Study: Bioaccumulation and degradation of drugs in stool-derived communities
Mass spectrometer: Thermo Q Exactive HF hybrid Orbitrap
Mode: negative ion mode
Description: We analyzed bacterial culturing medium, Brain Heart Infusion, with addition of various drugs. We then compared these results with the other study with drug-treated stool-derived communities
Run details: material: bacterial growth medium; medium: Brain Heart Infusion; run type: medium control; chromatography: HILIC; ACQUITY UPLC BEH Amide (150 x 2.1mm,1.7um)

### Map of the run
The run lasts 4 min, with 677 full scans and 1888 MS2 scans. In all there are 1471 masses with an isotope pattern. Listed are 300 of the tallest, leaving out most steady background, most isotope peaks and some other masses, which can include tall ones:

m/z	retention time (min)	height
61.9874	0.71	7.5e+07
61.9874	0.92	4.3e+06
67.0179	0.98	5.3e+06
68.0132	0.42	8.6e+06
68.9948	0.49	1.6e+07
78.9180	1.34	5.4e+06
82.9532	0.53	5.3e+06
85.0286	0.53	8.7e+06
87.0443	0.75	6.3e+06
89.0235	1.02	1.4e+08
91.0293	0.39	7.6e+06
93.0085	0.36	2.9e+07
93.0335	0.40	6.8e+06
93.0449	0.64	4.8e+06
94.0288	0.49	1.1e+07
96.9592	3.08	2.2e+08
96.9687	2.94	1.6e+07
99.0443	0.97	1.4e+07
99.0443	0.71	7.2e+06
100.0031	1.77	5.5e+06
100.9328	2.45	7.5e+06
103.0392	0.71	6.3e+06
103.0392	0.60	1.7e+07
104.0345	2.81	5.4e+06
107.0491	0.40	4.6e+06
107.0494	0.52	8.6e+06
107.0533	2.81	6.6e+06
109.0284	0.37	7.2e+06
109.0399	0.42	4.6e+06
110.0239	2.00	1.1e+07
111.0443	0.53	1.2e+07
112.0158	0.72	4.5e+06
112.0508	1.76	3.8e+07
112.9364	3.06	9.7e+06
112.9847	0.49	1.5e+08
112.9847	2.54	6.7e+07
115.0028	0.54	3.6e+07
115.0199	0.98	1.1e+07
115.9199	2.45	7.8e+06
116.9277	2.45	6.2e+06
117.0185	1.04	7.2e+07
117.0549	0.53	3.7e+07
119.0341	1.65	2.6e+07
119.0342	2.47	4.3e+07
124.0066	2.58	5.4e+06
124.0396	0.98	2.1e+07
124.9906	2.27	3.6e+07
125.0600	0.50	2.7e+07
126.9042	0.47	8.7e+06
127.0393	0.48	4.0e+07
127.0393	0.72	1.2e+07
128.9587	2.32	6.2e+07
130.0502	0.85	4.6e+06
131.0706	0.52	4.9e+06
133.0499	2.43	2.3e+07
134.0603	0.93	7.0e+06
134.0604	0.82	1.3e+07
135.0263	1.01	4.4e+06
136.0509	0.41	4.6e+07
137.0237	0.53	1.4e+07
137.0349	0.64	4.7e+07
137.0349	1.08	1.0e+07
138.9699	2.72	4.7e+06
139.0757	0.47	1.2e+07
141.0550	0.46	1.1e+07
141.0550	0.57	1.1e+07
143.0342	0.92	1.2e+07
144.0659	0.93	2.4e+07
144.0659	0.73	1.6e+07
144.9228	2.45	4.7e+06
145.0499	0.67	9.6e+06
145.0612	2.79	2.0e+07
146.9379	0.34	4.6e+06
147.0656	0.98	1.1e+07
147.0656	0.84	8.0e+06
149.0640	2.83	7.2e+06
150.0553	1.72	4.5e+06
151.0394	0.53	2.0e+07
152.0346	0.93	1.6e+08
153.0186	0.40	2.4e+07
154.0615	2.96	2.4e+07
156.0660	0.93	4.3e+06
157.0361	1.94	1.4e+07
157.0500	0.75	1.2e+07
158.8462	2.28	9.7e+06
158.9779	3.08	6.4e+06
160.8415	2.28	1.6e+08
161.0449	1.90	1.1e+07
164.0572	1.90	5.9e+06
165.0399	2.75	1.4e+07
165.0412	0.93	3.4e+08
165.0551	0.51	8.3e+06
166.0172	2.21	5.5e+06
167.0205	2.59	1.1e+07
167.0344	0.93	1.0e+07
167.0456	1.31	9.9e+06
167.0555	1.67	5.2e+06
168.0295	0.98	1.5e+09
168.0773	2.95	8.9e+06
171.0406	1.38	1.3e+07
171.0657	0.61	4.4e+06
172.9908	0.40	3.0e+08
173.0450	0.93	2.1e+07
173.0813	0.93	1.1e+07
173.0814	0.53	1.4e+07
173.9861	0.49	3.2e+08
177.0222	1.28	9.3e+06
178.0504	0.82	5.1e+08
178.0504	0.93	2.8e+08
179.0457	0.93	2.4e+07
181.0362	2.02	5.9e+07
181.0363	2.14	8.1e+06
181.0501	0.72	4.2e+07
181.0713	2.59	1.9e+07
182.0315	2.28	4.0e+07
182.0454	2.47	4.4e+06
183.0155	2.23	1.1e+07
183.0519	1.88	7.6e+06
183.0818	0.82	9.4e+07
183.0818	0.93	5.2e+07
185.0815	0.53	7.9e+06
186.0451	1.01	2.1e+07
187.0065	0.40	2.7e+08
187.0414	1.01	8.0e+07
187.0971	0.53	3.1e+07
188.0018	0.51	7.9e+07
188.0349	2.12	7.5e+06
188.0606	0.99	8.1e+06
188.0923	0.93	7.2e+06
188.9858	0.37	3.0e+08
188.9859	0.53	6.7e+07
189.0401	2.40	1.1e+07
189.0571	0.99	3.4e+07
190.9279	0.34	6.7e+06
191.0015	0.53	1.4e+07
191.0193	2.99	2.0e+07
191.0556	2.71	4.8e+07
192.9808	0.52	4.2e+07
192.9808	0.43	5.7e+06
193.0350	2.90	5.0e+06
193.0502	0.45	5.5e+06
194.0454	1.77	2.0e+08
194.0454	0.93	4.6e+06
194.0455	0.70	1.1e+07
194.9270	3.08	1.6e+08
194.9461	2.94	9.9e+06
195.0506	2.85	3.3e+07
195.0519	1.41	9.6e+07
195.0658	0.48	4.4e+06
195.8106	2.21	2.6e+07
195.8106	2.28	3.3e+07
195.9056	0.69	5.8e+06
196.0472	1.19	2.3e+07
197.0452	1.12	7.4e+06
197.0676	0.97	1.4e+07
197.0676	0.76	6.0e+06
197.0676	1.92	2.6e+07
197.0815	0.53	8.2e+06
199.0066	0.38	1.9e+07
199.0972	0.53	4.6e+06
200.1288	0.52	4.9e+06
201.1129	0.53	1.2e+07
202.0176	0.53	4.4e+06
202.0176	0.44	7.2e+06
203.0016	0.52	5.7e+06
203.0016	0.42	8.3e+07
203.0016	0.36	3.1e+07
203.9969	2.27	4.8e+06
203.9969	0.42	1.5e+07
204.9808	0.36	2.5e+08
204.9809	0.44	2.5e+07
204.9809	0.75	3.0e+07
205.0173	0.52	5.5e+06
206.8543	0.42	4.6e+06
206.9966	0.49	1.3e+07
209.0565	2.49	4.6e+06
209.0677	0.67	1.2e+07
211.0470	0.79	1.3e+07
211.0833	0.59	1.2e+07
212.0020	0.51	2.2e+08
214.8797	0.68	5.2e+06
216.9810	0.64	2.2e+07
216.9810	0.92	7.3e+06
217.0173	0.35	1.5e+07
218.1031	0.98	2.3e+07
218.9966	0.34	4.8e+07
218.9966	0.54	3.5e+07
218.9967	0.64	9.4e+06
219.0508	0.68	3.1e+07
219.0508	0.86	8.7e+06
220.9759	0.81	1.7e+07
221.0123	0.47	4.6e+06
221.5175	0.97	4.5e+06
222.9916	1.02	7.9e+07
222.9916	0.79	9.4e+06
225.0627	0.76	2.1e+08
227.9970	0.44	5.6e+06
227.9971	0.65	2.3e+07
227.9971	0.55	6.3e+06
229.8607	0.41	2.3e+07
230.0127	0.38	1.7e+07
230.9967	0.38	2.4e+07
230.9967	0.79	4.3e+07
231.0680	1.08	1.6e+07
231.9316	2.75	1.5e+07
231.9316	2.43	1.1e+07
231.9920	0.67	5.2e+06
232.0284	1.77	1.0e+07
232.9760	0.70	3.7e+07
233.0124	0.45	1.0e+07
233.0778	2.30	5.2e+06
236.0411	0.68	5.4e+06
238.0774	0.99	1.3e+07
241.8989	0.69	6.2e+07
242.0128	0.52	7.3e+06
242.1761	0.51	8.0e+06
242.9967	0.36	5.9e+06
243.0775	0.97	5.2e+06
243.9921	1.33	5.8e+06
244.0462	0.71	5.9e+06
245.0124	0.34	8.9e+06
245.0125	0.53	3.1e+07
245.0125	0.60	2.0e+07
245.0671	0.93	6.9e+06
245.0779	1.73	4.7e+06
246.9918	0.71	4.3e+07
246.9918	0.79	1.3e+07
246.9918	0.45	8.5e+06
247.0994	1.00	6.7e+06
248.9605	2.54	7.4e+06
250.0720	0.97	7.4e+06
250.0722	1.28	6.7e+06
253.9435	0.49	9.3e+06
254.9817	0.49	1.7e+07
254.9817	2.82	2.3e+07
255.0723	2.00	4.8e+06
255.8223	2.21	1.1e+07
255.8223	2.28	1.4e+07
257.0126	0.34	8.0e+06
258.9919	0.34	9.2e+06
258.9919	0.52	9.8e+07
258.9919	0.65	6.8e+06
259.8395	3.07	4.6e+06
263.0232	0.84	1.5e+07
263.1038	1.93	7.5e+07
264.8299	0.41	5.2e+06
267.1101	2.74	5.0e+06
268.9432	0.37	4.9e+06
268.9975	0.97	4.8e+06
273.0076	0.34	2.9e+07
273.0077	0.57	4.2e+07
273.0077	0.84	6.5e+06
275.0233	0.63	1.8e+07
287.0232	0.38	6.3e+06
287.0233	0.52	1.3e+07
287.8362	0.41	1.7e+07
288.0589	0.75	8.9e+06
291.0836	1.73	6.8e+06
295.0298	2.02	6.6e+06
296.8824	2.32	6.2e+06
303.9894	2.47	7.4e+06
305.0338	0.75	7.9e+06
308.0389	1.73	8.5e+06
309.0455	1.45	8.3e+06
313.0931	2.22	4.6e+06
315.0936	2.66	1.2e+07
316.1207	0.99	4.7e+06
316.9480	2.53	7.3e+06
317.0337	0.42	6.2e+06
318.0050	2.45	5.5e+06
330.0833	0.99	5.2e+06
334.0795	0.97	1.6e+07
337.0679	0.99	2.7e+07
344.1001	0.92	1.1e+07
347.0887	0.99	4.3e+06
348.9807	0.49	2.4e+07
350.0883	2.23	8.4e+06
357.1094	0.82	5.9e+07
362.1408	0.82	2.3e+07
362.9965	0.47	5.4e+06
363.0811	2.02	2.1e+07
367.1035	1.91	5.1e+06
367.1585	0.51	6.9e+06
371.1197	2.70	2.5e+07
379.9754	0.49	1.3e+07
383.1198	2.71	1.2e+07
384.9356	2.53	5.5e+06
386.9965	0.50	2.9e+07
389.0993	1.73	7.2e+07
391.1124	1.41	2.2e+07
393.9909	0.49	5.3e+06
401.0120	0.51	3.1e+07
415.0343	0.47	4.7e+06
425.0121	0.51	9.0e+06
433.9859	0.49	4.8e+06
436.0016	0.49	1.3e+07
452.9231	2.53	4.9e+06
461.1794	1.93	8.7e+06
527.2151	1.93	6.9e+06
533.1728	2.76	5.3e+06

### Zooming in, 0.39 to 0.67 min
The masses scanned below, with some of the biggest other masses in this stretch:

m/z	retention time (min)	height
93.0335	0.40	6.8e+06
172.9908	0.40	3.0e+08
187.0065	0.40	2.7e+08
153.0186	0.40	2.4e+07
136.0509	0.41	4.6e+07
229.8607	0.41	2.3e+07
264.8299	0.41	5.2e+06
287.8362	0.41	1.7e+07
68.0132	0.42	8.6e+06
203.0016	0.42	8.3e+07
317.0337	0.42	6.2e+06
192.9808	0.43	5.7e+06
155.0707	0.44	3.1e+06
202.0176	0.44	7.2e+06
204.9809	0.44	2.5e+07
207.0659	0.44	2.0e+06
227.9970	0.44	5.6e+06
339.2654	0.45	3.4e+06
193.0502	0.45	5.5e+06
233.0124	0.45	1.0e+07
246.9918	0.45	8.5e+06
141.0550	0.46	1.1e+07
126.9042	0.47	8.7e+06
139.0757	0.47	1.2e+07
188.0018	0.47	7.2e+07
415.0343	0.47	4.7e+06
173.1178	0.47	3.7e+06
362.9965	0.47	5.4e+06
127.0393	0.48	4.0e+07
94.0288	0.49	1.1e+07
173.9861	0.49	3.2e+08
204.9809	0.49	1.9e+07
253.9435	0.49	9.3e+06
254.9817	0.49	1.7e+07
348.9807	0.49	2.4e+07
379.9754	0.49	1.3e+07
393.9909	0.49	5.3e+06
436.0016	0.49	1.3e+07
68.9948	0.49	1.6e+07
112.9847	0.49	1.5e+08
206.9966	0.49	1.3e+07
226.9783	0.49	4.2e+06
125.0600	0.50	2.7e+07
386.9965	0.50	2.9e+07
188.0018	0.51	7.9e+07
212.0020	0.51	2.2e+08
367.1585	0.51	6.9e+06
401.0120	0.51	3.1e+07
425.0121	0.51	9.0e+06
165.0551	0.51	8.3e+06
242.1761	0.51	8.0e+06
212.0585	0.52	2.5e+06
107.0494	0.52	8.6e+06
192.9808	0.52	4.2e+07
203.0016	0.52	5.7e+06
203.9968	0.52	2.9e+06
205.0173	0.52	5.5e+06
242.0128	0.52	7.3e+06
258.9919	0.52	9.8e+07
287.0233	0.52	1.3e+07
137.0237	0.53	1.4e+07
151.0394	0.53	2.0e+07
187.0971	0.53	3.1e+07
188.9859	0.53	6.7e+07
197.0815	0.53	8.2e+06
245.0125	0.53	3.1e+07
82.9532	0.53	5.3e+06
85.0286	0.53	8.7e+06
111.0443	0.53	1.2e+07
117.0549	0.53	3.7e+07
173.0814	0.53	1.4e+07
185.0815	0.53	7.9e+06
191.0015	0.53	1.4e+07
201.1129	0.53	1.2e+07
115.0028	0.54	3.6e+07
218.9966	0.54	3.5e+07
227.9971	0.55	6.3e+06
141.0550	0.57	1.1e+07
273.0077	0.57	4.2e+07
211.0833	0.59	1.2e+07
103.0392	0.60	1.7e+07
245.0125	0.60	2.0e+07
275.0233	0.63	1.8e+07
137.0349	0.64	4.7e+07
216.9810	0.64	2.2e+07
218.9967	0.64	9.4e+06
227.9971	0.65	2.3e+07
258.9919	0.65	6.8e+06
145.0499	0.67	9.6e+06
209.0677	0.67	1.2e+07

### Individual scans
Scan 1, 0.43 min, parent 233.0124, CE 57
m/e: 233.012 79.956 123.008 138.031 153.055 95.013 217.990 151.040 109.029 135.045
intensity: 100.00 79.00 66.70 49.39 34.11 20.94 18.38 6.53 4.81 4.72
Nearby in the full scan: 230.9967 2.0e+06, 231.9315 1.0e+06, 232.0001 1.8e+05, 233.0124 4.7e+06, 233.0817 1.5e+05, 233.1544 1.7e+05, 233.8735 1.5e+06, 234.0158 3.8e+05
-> Ion formula C8H9O6S-; adduct and structure open. Confidence 1.00. Likely class: Organic sulfuric acids and derivatives.
Annotated peaks:
- 95.013: C5H3O2-
- 109.029: C6H5O2-
- 135.045: C8H7O2-
- 151.040: C8H7O3-
- 153.055: C8H9O3-
- 233.012: precursor

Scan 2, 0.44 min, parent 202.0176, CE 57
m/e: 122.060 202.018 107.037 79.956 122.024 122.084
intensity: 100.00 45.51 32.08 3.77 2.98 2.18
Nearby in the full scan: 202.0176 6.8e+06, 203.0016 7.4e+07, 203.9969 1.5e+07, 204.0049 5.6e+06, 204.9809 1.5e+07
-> C7H8NO4S-; most likely C7H9NO4S as [M-H]-. No structure assigned. Confidence 0.90.
Possible structures for C7H9NO4S [M-H]- (probability):
- (2-methoxyphenyl)sulfamic acid, COc1ccccc1NS(=O)(=O)O, p=7%
- [3-(methylamino)phenyl] hydrogen sulfate, CNc1cccc(OS(=O)(=O)O)c1 (in silico), p=3%
- not listed, p=90%
Annotated peaks:
- 122.060: C7H8NO-
- 202.018: precursor

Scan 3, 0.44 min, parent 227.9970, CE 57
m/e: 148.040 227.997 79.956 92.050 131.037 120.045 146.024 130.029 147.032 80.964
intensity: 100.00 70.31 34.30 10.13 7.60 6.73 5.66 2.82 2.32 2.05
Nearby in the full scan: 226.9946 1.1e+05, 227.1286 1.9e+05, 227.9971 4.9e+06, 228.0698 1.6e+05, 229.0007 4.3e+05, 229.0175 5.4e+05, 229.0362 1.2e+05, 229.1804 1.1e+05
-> C8H6NO5S-; most likely C8H7NO5S as [M-H]-. No structure assigned. Confidence 0.88.
Annotated peaks:
- 92.050: C6H6N-
- 120.045: C7H6NO-
- 148.040: C8H6NO2-
- 227.997: precursor

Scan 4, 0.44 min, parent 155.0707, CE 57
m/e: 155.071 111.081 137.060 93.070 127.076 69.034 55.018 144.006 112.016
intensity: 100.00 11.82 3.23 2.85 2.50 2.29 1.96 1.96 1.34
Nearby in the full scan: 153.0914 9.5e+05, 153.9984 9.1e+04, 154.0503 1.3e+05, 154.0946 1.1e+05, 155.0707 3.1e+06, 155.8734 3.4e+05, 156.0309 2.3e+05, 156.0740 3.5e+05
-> C8H11O3-; most likely C8H12O3 as [M-H]-. No structure assigned. Confidence 0.88.
Annotated peaks:
- 55.018: C3H3O-
- 69.034: C4H5O-
- 93.070: C7H9-
- 111.081: C7H11O-
- 127.076: C7H11O2-
- 137.060: C8H9O2-
- 155.071: precursor

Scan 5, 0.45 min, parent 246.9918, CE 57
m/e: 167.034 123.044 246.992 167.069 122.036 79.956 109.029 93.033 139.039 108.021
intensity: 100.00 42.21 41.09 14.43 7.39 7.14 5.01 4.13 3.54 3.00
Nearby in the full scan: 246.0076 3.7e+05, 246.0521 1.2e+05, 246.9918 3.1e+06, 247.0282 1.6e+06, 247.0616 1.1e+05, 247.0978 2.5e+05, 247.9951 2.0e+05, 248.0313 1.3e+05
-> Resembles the [M-H]- spectrum of a known compound (O=C(O)CCc1cc(O)cc(OS(=O)(=O)O)c1, m/z 261.0074); the precursor differs by -CH2. So [M-H]- of C8H8O7S. Treat the relationship as a lead only.
Annotated peaks:
- 123.044: C7H7O2-
- 139.039: C7H7O3-
- 167.034: C8H7O4-
- 246.992: precursor

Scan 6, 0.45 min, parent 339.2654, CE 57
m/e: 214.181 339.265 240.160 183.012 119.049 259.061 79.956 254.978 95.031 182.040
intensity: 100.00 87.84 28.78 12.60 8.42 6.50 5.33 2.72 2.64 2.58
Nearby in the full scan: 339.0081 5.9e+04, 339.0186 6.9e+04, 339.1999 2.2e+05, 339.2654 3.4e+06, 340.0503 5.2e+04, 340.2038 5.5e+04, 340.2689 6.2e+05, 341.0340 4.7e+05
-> [M-H]- of C19H36N2O3; probably CUDA (internal standard), O=C(O)CCCCCCCCCCCNC(=O)NC1CCCCC1 or a near isomer. Confidence 0.73.
Annotated peaks:
- 119.049: C8H7O-
- 214.181: C12H24NO2-
- 240.160: C13H22NO3-
- 339.265: precursor

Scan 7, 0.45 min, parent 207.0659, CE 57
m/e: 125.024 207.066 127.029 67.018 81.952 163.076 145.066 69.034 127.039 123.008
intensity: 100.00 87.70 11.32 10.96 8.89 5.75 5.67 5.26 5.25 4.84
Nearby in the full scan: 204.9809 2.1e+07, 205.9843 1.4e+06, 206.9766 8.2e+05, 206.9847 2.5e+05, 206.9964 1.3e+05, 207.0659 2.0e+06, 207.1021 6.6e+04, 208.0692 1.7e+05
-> Best ion formula, uncertain: C11H11O4-. Confidence 0.76.
Possible structures for C11H12O4 [M-H]- (probability):
- 3-methyl-1-(2,3,4-trihydroxyphenyl)but-2-en-1-one, CC(C)=CC(=O)c1ccc(O)c(O)c1O, p=13%
- not listed, p=87%
Annotated peaks:
- 67.018: C4H3O-
- 69.034: C4H5O-
- 125.024: C6H5O3-
- 127.039: C6H7O3-
- 145.066: C10H9O-
- 163.076: C10H11O2-
- 207.066: precursor

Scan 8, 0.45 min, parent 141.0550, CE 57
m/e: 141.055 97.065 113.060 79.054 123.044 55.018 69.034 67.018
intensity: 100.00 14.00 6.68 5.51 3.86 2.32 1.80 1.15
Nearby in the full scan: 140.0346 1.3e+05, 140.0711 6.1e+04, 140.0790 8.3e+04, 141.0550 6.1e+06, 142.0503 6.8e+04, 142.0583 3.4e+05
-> C7H9O3-; most likely C7H10O3 as [M-H]-. No structure assigned. Confidence 0.95.
Annotated peaks:
- 55.018: C3H3O-
- 67.018: C4H3O-
- 69.034: C4H5O-
- 79.054: C6H7-
- 97.065: C6H9O-
- 113.060: C6H9O2-
- 123.044: C7H7O2-
- 141.055: precursor

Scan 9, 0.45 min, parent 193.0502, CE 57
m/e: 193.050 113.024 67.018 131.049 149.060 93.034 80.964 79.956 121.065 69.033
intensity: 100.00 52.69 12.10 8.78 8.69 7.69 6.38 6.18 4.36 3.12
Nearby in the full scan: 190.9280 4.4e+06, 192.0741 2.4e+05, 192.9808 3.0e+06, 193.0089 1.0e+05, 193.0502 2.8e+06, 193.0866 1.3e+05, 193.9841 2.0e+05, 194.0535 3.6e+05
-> Ion formula C10H9O4-; adduct and structure open. Possibly formed in the source. Confidence 0.99.
Annotated peaks:
- 67.018: C4H3O-
- 69.033: C4H5O-
- 93.034: C6H5O-
- 113.024: C5H5O3-
- 121.065: C8H9O-
- 131.049: C9H7O-
- 149.060: C9H9O2-
- 193.050: precursor

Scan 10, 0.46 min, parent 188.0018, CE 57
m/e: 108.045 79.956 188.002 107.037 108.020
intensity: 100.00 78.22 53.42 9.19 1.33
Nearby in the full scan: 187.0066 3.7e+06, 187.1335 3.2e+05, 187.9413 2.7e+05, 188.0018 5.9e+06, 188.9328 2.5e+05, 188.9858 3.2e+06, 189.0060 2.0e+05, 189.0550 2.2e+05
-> C6H6NO4S-; most likely C6H7NO4S as [M-H]-. No structure assigned. A better scan would help confirm this. Confidence 0.93.
Annotated peaks:
- 108.045: C6H6NO-
- 188.002: precursor

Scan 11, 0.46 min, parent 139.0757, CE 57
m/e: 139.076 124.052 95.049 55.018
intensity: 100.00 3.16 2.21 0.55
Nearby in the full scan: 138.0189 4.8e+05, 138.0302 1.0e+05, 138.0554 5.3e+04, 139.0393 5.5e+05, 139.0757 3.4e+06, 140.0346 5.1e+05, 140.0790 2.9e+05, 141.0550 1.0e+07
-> C8H11O2-; most likely C8H12O2 as [M-H]-. No structure assigned. Confidence 0.83.
Possible structures for C8H12O2 [M-H]- (probability):
- 3-ethyl-2-hydroxy-4-methylcyclopent-2-en-1-one, CCC1=C(O)C(=O)CC1C, p=23%
- 2-hydroxy-3,5,5-trimethylcyclopent-2-en-1-one, CC1=C(O)C(=O)C(C)(C)C1, p=17%
- 1-hydroxy-6-methylhepta-1,4-dien-3-one, CC(C)C=CC(=O)C=CO, p=12%
- not listed, p=48%
Annotated peaks:
- 55.018: C3H3O-
- 95.049: C6H7O-
- 139.076: precursor

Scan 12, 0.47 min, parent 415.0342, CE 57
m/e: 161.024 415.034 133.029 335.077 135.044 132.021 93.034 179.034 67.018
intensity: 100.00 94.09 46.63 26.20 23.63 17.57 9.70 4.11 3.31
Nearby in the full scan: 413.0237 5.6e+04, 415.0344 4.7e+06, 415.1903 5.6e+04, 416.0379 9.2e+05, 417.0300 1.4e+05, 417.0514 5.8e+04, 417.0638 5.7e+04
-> Best ion formula, uncertain: C16H15O11S-. Confidence 0.58.
Possible structures for C16H16O11S [M-H]- (probability):
- O=C(C=Cc1ccc(O)c(O)c1)OC1CC(C(=O)O)=CC(O)C1OS(=O)(=O)O, p=27%
- not listed, p=73%
Annotated peaks:
- 93.034: C6H5O-
- 133.029: C8H5O2-
- 135.044: C8H7O2-
- 161.024: C9H5O3-
- 179.034: C9H7O4-
- 335.077: C16H15O8-
- 415.034: precursor

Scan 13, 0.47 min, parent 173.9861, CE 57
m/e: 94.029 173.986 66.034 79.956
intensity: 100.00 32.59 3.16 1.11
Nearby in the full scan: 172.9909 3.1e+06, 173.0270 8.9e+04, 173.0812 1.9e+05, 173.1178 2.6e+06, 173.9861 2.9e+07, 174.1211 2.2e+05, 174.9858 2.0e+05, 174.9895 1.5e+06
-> C5H4NO4S-; most likely C5H5NO4S as [M-H]-. No structure assigned. Confidence 0.88.
Possible structures for C5H5NO4S [M-H]- (probability):
- furan-2-ylmethylidenesulfamic acid, O=S(=O)(O)N=Cc1ccco1, p=7%
- 2-oxopyridine-1-sulfonic acid, O=c1ccccn1S(=O)(=O)O, p=5%
- not listed, p=88%
Annotated peaks:
- 94.029: C5H4NO-
- 173.986: precursor

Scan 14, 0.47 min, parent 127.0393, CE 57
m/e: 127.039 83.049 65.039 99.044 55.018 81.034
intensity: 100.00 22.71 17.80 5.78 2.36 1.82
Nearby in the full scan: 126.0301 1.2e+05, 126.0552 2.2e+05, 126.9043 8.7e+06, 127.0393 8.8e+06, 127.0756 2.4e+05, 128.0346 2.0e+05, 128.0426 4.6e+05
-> Ion formula C6H7O3-; adduct and structure open. Confidence 1.00.
Annotated peaks:
- 55.018: C3H3O-
- 65.039: C5H5-
- 81.034: C5H5O-
- 83.049: C5H7O-
- 99.044: C5H7O2-
- 127.039: precursor

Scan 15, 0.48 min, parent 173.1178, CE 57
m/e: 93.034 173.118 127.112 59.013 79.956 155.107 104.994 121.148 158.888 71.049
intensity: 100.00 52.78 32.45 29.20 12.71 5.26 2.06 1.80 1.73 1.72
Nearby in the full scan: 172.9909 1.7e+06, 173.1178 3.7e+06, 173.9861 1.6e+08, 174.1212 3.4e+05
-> Ion formula C9H17O3-; adduct and structure open. Confidence 0.99.
Annotated peaks:
- 59.013: C2H3O2-
- 93.034: C6H5O-
- 127.112: C8H15O-
- 155.107: C9H15O2-
- 173.118: precursor

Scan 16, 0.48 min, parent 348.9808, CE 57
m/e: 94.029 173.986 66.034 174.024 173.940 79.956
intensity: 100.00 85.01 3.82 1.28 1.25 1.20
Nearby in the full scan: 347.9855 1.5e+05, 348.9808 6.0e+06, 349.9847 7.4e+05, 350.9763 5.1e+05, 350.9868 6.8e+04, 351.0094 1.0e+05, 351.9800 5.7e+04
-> Comes out with scan 13, and the two masses fit one molecule, C5H5NO4S, as [M-H]- there and [2M-H]- here. Without that clue: Possibly a dimer of the ion at 173.986. Candidate ion formulas, none certain: C10H9N2O8S2- 0.53. The first would be C10H10N2O8S2 as [M-H]-. Under C10H9N2O8S2-: assigned ions: 173.986 C5H4NO4S-, 94.029 C5H4NO-.

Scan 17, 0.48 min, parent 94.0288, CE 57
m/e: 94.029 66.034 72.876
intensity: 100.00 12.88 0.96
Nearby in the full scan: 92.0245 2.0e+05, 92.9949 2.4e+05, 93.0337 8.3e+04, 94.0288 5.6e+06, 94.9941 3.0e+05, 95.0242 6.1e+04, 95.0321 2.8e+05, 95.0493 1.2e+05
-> Comes out with scan 13, whose fragments include this mass, so it may be a piece formed before the scan. From this scan alone: Best ion formula, uncertain: C5H4NO-. Possibly formed in the source. Confidence 0.79.
Annotated peaks:
- 66.034: C4H4N-
- 94.029: precursor

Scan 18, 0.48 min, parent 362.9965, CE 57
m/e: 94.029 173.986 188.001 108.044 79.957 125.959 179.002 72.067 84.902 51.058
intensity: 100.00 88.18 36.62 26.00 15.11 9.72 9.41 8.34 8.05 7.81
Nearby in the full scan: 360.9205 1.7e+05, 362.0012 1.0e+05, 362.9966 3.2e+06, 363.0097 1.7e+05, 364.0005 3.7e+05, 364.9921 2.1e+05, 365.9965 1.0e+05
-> Candidate ion formulas, none certain: C11H11N2O8S2- 0.45.

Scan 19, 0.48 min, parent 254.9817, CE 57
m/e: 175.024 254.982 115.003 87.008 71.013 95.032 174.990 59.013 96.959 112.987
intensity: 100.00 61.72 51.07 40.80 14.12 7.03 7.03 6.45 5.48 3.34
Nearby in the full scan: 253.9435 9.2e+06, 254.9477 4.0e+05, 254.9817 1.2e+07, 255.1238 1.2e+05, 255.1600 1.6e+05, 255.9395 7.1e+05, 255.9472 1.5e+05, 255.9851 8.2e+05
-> C6H7O9S-; most likely C6H8O9S as [M-H]-. No structure assigned. Confidence 0.99.
Possible structures for C6H8O9S [M-H]- (probability):
- ascorbic acid 2-sulfate, O=C1OC(C(O)CO)C(O)=C1OS(=O)(=O)O, p=8%
- Ascorbic acid 3-sulfate, O=C1OC(C(O)CO)C(OS(=O)(=O)O)=C1O, p=8%
- not listed, p=84%
Annotated peaks:
- 59.013: C2H3O2-
- 71.013: C3H3O2-
- 87.008: C3H3O3-
- 96.959: HO4S-
- 115.003: C4H3O4-
- 175.024: C6H7O6-
- 254.982: precursor

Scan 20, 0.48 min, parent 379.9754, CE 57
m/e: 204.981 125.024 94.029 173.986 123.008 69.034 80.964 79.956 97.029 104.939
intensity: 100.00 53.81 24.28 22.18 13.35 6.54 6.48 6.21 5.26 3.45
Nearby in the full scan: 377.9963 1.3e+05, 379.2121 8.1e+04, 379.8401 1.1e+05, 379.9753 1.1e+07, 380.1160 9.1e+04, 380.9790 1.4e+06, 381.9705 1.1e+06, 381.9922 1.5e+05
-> Candidate ion formulas, none certain: C11H10NO10S2- 0.08.

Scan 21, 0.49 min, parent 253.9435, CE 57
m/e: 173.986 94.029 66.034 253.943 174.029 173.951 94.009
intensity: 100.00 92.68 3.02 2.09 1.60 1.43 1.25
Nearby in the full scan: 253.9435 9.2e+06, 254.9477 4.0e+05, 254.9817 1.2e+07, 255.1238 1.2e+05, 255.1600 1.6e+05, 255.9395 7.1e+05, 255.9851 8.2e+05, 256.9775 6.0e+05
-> Precursor loses SO3 to 173.986. Candidate ion formulas, none certain: C5H6NO5P2S- 0.37; C5H4NO7S2- 0.31.

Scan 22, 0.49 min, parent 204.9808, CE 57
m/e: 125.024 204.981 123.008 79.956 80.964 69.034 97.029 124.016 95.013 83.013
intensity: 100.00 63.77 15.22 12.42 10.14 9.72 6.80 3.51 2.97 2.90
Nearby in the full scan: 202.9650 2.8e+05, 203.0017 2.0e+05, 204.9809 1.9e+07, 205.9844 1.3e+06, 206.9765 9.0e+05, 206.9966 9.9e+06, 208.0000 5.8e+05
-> Best ion formula, uncertain: C6H5O6S-. Confidence 0.80.
Annotated peaks:
- 69.034: C4H5O-
- 80.964: HO3S-
- 97.029: C5H5O2-
- 125.024: C6H5O3-
- 204.981: precursor

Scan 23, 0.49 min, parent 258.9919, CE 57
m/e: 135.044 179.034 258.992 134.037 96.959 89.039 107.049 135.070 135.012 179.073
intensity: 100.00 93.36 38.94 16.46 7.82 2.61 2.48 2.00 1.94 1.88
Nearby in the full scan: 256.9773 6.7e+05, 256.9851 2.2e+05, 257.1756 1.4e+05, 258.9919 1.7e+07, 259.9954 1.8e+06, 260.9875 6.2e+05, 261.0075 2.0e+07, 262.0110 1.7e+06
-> C9H7O7S-; most likely C9H8O7S as [M-H]-. No structure assigned. Confidence 0.99. Likely class: Cinnamic acids and derivatives.
Possible structures for C9H8O7S [M-H]- (probability):
- caffeic acid 3-sulfate, O=C(O)C=Cc1ccc(O)c(OS(=O)(=O)O)c1, p=12%
- Caffeic acid 4-O-sulfate, O=C(O)C=Cc1ccc(OS(=O)(=O)O)c(O)c1, p=11%
- not listed, p=77%
Annotated peaks:
- 96.959: HO4S-
- 135.044: C8H7O2-
- 179.034: C9H7O4-
- 258.992: precursor

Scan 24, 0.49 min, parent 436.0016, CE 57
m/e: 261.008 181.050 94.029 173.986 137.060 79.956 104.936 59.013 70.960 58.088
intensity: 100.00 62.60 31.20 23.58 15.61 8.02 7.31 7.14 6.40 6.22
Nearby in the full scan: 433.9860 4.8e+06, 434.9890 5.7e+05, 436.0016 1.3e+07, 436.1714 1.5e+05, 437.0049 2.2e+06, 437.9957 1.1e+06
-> Unassigned.

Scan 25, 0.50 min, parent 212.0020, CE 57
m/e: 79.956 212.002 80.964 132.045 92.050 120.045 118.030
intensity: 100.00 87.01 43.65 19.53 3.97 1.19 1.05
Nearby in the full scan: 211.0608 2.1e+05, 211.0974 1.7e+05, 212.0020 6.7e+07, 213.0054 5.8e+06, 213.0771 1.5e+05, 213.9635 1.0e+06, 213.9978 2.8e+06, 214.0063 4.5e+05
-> Neutral formula C8H7NO4S ([M-H]-); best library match Indoxyl sulfate, SMILES O(c1c[nH]c2ccccc12)S(=O)(=O)O. (Organic acids and derivatives / Organic sulfuric acids and derivatives).
Annotated peaks:
- 80.964: HO3S-
- 92.050: C6H6N-
- 118.030: C7H4NO-
- 120.045: C7H6NO-
- 132.045: C8H6NO-
- 212.002: precursor

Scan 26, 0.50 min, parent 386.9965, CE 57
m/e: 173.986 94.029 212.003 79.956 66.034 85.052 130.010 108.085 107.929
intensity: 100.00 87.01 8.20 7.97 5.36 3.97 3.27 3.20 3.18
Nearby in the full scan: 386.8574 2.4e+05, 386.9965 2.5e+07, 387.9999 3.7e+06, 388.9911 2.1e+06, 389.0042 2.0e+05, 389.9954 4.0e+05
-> Candidate ion formulas, none certain: C13H11N2O8S2- 0.40; C9H13N2O11P2- 0.08.

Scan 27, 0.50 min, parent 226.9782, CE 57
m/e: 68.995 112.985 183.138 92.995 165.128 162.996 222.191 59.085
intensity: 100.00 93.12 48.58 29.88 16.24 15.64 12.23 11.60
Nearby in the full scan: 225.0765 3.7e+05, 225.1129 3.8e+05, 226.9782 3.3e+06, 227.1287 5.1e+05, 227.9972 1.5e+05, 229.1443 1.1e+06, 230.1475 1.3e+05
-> Ion formula C4HF6O4-; adduct and structure open. Confidence 0.93. Likely class: Carboxylic acids and derivatives. Another ion of the same compound would help confirm this.
Annotated peaks:
- 68.995: CF3-
- 92.995: C3F3-
- 112.985: C2F3O2-

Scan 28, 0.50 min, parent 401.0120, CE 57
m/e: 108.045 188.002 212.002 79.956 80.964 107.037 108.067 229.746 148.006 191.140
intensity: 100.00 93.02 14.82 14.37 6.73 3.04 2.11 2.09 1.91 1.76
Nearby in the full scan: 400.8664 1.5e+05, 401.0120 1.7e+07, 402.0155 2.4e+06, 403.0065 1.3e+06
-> Candidate ion formulas, none certain: C14H13N2O8S2- 0.60. The first would be C14H14N2O8S2 as [M-H]-. Under C14H13N2O8S2-: fragment formulas: 212.002 C8H6NO4S-, 188.002 C6H6NO4S-, 108.045 C6H6NO-, 80.964 HO3S-.

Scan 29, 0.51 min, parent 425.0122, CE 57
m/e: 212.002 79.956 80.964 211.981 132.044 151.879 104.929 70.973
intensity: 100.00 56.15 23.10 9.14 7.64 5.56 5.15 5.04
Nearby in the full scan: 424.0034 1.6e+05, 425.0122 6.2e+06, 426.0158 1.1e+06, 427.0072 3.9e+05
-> Comes out with scan 25, and together they fit one molecule, C8H7NO4S, as [M-H]- there and [2M-H]- here. The ion is then C16H13N2O8S2-.
Annotated peaks:
- 80.964: HO3S-
- 132.044: C8H6NO-
- 212.002: C8H6NO4S-

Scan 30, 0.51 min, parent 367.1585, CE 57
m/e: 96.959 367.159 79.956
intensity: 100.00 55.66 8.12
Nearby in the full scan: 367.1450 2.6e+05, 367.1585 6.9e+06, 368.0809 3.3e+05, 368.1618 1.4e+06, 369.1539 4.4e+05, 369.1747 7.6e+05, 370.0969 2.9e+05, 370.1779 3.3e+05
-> Tentatively dehydroepiandrosterone sulfate, CC12CCC3C(CC=C4CC(OS(=O)(=O)O)CCC43C)C1CCC2=O (C19H28O5S, [M-H]-). Confidence 0.66. Likely class: Steroids and steroid derivatives.
Possible structures for C19H28O5S [M-H]- (probability):
- dehydroepiandrosterone sulfate, CC12CCC3C(CC=C4CC(OS(=O)(=O)O)CCC43C)C1CCC2=O, p=66%
- CC1CC2C(CC=C3CC(OS(=O)(=O)O)CCC32C)C2CCC(=O)C12, p=6%
- not listed, p=28%
Annotated peaks:
- 96.959: HO4S-
- 367.159: precursor

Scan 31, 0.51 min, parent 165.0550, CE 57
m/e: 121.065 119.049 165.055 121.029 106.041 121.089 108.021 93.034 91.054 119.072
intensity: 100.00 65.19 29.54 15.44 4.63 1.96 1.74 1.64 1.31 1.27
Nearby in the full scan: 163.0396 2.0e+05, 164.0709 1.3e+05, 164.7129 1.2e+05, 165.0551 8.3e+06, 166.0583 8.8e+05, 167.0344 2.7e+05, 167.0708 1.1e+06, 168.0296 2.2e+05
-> [M-H]-, C9H10O3, O=C(O)CCc1cccc(O)c1, 3-(3-Hydroxyphenyl)propionic acid [level 2]. Class: Phenylpropanoids and polyketides > Phenylpropanoic acids.
Annotated peaks:
- 119.049: C8H7O-
- 121.029: C7H5O2-
- 121.065: C8H9O-
- 165.055: precursor

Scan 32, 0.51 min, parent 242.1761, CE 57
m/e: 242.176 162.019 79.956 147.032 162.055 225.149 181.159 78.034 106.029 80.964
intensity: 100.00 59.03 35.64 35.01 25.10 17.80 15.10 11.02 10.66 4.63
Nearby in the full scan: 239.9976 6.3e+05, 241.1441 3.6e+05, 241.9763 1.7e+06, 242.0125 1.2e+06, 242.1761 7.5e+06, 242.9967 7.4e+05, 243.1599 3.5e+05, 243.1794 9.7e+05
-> Best ion formula, uncertain: C13H24NO3-. A better scan would help confirm this.

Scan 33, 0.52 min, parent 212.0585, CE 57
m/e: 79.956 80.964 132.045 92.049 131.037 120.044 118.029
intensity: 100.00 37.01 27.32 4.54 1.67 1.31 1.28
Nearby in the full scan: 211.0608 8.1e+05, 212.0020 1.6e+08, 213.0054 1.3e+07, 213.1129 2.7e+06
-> Candidate ion formulas, none certain: C6H14NO5S- 0.56. The first would be C6H15NO5S as [M-H]-. Under C6H14NO5S-: assigned ions: 92.049 C6H6N-, 80.964 HO3S-. The spectrum may be mixed.

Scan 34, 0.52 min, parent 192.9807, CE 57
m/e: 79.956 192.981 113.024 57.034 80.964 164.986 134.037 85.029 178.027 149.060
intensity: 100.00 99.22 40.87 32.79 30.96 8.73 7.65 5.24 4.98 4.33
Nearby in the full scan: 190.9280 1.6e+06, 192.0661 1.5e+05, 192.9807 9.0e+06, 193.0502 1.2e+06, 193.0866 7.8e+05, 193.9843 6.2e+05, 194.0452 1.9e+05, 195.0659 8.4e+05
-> C5H5O6S-; most likely C5H6O6S as [M-H]-. No structure assigned. Confidence 0.97.
Annotated peaks:
- 57.034: C3H5O-
- 80.964: HO3S-
- 85.029: C4H5O2-
- 113.024: C5H5O3-
- 164.986: C4H5O5S-
- 192.981: precursor

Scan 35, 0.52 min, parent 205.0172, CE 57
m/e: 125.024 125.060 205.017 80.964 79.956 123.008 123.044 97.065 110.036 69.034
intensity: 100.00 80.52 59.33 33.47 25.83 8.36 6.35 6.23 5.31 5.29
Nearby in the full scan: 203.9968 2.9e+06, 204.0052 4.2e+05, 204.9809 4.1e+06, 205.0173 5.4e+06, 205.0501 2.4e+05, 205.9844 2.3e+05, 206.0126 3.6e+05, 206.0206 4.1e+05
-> Best ion formula, uncertain: C7H9O5S-. Another ion of the same compound would help confirm this. Confidence 0.87.
Annotated peaks:
- 69.034: C4H5O-
- 80.964: HO3S-
- 97.065: C6H9O-
- 123.044: C7H7O2-
- 125.024: C6H5O3-
- 125.060: C7H9O2-
- 205.017: precursor

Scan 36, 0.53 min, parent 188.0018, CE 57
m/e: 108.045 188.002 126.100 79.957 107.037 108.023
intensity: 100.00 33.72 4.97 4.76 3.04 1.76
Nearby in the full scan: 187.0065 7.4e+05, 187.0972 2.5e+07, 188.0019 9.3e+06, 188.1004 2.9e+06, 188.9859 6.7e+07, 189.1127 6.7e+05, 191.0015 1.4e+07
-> Ion formula C6H6NO4S-; adduct and structure open. Confidence 1.00.
Annotated peaks:
- 108.045: C6H6NO-
- 188.002: precursor

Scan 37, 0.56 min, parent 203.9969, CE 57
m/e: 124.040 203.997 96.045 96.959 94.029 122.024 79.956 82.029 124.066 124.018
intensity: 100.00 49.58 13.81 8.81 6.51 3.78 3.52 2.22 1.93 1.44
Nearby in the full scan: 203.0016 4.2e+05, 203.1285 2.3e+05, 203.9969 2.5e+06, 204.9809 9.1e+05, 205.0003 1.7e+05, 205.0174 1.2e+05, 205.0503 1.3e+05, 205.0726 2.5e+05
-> C6H6NO5S-; most likely C6H7NO5S as [M-H]-. No structure assigned. Confidence 0.82.
Annotated peaks:
- 94.029: C5H4NO-
- 96.045: C5H6NO-
- 96.959: HO4S-
- 124.040: C6H6NO2-
- 203.997: precursor

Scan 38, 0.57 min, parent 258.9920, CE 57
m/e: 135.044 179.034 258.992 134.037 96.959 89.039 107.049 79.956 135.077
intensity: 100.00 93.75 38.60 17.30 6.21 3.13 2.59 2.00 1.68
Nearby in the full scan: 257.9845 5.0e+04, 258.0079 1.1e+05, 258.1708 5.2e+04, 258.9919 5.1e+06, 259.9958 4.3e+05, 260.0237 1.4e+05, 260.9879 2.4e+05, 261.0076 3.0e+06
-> C9H7O7S-; most likely C9H8O7S as [M-H]-. No structure assigned. Confidence 0.99. Likely class: Cinnamic acids and derivatives.
Possible structures for C9H8O7S [M-H]- (probability):
- caffeic acid 3-sulfate, O=C(O)C=Cc1ccc(O)c(OS(=O)(=O)O)c1, p=12%
- Caffeic acid 4-O-sulfate, O=C(O)C=Cc1ccc(OS(=O)(=O)O)c(O)c1, p=11%
- not listed, p=77%
Annotated peaks:
- 96.959: HO4S-
- 135.044: C8H7O2-
- 179.034: C9H7O4-
- 258.992: precursor

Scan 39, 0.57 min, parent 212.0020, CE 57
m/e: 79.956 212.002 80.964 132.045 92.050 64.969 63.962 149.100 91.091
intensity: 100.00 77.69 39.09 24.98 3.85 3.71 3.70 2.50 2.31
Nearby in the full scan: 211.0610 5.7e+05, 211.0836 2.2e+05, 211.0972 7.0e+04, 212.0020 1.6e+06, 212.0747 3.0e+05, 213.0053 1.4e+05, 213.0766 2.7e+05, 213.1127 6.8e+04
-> Ion formula C8H6NO4S-; adduct and structure open. Confidence 1.00. Likely class: Organic sulfuric acids and derivatives.
Annotated peaks:
- 80.964: HO3S-
- 132.045: C8H6NO-
- 212.002: precursor

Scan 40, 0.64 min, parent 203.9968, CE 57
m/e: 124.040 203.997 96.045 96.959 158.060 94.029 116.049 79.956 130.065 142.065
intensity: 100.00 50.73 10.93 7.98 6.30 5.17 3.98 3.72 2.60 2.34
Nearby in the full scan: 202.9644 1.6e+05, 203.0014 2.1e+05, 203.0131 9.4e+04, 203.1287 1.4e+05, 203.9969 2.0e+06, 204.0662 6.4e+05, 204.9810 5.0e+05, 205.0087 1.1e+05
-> C6H6NO5S-; most likely C6H7NO5S as [M-H]-. No structure assigned. Confidence 0.81.
Annotated peaks:
- 94.029: C5H4NO-
- 96.045: C5H6NO-
- 96.959: HO4S-
- 124.040: C6H6NO2-
- 203.997: precursor

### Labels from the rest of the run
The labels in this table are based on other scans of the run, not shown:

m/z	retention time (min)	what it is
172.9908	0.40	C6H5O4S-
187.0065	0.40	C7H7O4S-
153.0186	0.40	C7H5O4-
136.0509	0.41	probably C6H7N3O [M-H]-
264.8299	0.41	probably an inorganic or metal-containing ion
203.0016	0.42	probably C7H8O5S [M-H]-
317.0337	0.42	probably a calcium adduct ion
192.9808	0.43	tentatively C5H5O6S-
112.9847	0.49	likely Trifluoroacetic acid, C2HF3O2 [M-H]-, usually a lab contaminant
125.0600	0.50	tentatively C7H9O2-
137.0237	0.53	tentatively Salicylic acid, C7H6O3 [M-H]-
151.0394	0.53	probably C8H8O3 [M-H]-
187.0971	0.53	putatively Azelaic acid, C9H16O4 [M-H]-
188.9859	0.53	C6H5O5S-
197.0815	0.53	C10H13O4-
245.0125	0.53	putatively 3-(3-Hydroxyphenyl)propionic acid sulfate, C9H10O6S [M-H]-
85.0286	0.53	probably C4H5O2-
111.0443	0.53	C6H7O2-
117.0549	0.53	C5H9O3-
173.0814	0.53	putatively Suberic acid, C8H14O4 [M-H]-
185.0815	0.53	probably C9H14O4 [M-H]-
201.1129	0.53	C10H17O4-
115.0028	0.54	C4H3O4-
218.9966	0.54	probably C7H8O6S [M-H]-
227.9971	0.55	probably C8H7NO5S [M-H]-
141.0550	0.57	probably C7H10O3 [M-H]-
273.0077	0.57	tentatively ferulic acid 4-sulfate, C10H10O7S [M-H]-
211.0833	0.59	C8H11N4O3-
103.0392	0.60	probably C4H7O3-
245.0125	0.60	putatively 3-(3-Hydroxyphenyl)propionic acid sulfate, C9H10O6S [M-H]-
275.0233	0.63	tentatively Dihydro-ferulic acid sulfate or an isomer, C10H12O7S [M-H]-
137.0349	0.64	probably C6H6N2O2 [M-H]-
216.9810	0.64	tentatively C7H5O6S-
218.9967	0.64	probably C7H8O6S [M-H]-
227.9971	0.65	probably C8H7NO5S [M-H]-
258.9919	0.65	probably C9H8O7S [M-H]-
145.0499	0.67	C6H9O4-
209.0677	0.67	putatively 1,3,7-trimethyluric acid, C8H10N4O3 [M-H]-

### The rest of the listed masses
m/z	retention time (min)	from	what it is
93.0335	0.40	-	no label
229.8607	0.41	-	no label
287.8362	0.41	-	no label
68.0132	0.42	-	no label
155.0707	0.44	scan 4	probably C8H12O3 [M-H]-
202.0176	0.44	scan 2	probably C7H9NO4S [M-H]-
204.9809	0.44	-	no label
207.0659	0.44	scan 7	tentatively C11H11O4-
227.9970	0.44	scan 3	probably C8H7NO5S [M-H]-
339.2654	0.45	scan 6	likely CUDA (internal standard) or an isomer, C19H36N2O3 [M-H]-, often an added standard
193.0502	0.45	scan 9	C10H9O4-
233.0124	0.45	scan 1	C8H9O6S-
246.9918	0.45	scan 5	probably C8H8O7S [M-H]-
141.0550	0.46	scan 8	probably C7H10O3 [M-H]-
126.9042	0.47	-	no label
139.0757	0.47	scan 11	probably C8H12O2 [M-H]-
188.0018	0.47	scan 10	probably C6H7NO4S [M-H]-
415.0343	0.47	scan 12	tentatively C16H15O11S-
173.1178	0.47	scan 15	C9H17O3-
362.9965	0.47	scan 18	no label
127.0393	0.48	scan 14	C6H7O3-
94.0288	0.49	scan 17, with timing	C5H4NO-, probably an in-source fragment of the molecule that gives 173.9861 (C5H5NO4S)
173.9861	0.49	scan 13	probably C5H5NO4S [M-H]-
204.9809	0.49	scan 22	tentatively C6H5O6S-
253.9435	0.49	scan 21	no label
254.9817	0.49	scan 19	probably C6H8O9S [M-H]-
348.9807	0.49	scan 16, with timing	probably [2M-H]- of the molecule that gives 173.9861 (C5H5NO4S)
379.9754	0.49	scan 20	no label
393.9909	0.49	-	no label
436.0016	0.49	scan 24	no label
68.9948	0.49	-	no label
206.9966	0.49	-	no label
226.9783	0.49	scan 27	probably C4HF6O4-
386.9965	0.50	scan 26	no label
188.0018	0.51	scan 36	C6H6NO4S-
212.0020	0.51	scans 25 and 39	putatively Indoxyl sulfate, C8H7NO4S [M-H]-
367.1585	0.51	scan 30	tentatively dehydroepiandrosterone sulfate, C19H28O5S [M-H]-
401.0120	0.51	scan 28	no label
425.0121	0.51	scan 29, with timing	probably [2M-H]- of the molecule that gives 212.0020 (putatively Indoxyl sulfate)
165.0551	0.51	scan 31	putatively 3-(3-Hydroxyphenyl)propionic acid, C9H10O3 [M-H]-
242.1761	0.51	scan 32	tentatively C13H24NO3-
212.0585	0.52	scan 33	no label
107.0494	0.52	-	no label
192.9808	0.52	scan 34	probably C5H6O6S [M-H]-
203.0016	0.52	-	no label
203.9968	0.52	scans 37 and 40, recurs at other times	probably C6H7NO5S [M-H]- (perhaps background, or a peak's tail)
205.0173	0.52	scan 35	tentatively C7H9O5S-
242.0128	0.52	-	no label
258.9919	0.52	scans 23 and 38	probably C9H8O7S [M-H]-
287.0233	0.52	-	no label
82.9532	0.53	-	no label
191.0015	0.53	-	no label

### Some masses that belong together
- At 0.49 min, 3 masses probably come from one molecule, C5H5NO4S: 173.9861 [M-H]-, 348.9807 [2M-H]- and 94.0288 fragment.
- At 0.51 min, 2 masses probably come from one molecule, putatively Indoxyl sulfate (C8H7NO4S): 212.0020 [M-H]- and 425.0121 [2M-H]-.